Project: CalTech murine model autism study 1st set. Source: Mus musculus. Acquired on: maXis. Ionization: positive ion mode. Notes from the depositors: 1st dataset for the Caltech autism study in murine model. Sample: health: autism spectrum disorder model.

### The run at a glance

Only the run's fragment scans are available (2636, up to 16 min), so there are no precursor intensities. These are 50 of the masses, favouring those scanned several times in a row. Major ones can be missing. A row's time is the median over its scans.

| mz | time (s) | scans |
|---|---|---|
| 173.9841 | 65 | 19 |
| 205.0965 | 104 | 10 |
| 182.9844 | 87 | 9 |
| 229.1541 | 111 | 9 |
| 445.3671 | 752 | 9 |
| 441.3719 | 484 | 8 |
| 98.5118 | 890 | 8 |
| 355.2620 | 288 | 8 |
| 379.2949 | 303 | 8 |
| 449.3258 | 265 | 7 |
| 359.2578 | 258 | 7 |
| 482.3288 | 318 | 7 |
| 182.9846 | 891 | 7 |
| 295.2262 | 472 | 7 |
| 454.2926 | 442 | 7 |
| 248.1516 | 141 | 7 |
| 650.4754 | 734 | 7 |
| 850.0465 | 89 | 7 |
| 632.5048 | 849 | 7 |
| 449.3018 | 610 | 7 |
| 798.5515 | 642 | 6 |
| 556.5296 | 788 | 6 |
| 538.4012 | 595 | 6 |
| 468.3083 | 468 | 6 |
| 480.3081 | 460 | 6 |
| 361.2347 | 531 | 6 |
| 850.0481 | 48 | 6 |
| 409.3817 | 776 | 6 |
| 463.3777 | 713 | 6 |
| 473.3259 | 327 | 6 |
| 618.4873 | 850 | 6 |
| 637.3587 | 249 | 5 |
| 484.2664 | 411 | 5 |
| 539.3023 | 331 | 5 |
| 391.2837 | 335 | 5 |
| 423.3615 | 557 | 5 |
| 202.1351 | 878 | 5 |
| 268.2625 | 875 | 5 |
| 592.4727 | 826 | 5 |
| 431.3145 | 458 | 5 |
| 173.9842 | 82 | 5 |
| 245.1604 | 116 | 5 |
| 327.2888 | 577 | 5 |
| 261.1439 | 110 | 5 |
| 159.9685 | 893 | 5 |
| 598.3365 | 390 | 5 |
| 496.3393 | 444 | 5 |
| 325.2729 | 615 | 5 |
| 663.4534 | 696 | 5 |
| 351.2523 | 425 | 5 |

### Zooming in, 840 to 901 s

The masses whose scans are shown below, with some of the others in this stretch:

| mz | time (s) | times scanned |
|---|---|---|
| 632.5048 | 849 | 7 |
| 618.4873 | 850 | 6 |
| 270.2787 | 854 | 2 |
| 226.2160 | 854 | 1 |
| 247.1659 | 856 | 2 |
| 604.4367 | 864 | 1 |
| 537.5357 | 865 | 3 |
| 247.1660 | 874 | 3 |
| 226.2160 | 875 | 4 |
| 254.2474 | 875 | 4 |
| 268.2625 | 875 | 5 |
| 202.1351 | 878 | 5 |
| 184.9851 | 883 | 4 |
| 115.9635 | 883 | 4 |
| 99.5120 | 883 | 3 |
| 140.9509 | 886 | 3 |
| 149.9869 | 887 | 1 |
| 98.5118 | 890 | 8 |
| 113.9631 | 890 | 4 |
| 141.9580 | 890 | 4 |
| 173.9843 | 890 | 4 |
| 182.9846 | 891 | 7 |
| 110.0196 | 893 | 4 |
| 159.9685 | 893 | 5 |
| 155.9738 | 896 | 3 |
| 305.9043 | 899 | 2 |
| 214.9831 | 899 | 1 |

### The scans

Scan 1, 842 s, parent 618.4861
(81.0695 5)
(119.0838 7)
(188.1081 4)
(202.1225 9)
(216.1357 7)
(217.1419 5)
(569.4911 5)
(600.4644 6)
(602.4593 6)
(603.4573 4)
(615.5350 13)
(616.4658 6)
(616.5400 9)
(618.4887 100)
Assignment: Small ions: 81.0695 C6H9+. No formula scored well. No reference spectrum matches.

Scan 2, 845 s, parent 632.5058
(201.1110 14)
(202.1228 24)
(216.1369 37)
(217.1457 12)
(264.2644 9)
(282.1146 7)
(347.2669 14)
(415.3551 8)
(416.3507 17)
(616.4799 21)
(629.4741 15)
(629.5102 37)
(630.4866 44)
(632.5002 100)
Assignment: No formula scored well. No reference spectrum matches.

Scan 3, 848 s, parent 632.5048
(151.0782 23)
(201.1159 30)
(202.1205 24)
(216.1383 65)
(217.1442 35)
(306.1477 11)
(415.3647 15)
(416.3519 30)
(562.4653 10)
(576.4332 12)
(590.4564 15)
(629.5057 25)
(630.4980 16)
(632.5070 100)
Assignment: Precursor loses C3H6 to 590.4564. No formula scored well. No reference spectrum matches.

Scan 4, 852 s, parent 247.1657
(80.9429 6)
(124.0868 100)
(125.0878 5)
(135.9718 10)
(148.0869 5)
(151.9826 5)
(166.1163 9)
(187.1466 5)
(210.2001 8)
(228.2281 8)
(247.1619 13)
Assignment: Composition C12H19N6+; not identified further. This scan alone may not settle the call. (p = 0.96).
Peak formulas, by exact mass:
  148.0869 C8H10N3+ (loss of C4H9N3)
  124.0868 C6H10N3+

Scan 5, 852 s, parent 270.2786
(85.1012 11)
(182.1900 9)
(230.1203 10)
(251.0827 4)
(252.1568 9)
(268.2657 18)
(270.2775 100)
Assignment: Best ion formula, uncertain: C17H36NO+.

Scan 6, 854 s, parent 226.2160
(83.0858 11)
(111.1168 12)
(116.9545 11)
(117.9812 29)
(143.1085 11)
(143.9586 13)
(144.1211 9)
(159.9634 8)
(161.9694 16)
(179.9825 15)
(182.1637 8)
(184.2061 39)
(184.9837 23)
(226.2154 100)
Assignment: Best ion formula, uncertain: C14H28NO+.

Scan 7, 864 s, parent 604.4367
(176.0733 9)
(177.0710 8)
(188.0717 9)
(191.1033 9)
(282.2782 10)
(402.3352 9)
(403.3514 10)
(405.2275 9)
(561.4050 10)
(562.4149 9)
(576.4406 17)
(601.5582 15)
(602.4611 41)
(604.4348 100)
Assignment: Precursor loses CO to 576.4406. No formula scored well. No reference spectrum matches.

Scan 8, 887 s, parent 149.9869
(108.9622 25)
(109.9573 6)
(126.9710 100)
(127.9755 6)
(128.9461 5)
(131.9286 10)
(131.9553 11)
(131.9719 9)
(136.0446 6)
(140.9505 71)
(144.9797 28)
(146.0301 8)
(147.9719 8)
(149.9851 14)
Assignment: Reads as inorganic or metal-containing ion. (p = 0.80)

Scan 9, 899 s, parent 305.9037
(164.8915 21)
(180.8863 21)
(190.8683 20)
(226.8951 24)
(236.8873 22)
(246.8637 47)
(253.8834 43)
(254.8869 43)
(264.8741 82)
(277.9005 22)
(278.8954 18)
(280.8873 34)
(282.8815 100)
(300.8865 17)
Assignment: Reads as inorganic or metal-containing ion. (p = 0.65)

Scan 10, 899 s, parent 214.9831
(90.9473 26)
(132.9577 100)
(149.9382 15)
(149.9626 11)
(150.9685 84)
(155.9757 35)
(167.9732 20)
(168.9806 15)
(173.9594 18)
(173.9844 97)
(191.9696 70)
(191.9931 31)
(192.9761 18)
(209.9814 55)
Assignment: Reads as inorganic or metal-containing ion. (p = 0.80)

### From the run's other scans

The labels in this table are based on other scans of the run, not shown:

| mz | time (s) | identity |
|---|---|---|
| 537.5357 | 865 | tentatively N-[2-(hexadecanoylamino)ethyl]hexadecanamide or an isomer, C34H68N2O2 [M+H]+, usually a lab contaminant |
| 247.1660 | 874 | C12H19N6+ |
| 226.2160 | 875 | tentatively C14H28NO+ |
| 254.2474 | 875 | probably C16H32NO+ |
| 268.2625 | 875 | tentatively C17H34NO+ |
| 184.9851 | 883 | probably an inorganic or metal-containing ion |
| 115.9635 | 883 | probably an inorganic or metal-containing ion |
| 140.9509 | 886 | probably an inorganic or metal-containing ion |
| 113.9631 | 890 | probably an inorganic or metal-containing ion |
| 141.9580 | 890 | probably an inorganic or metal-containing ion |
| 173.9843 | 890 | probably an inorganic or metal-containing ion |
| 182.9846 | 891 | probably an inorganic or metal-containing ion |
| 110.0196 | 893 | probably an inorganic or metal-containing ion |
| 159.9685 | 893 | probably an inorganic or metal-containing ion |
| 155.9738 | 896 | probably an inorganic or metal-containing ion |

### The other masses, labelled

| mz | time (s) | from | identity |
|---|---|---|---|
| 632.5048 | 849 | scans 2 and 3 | no label |
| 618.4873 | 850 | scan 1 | no label |
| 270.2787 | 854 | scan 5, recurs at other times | tentatively C17H36NO+ (perhaps background, or a peak's tail) |
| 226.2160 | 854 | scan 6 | tentatively C14H28NO+ |
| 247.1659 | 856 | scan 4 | probably C12H19N6+ |
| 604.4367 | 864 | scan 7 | no label |
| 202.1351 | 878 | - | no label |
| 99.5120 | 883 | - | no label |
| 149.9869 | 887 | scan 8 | probably an inorganic or metal-containing ion |
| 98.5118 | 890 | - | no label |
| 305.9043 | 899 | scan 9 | probably an inorganic or metal-containing ion |
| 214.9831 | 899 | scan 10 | probably an inorganic or metal-containing ion |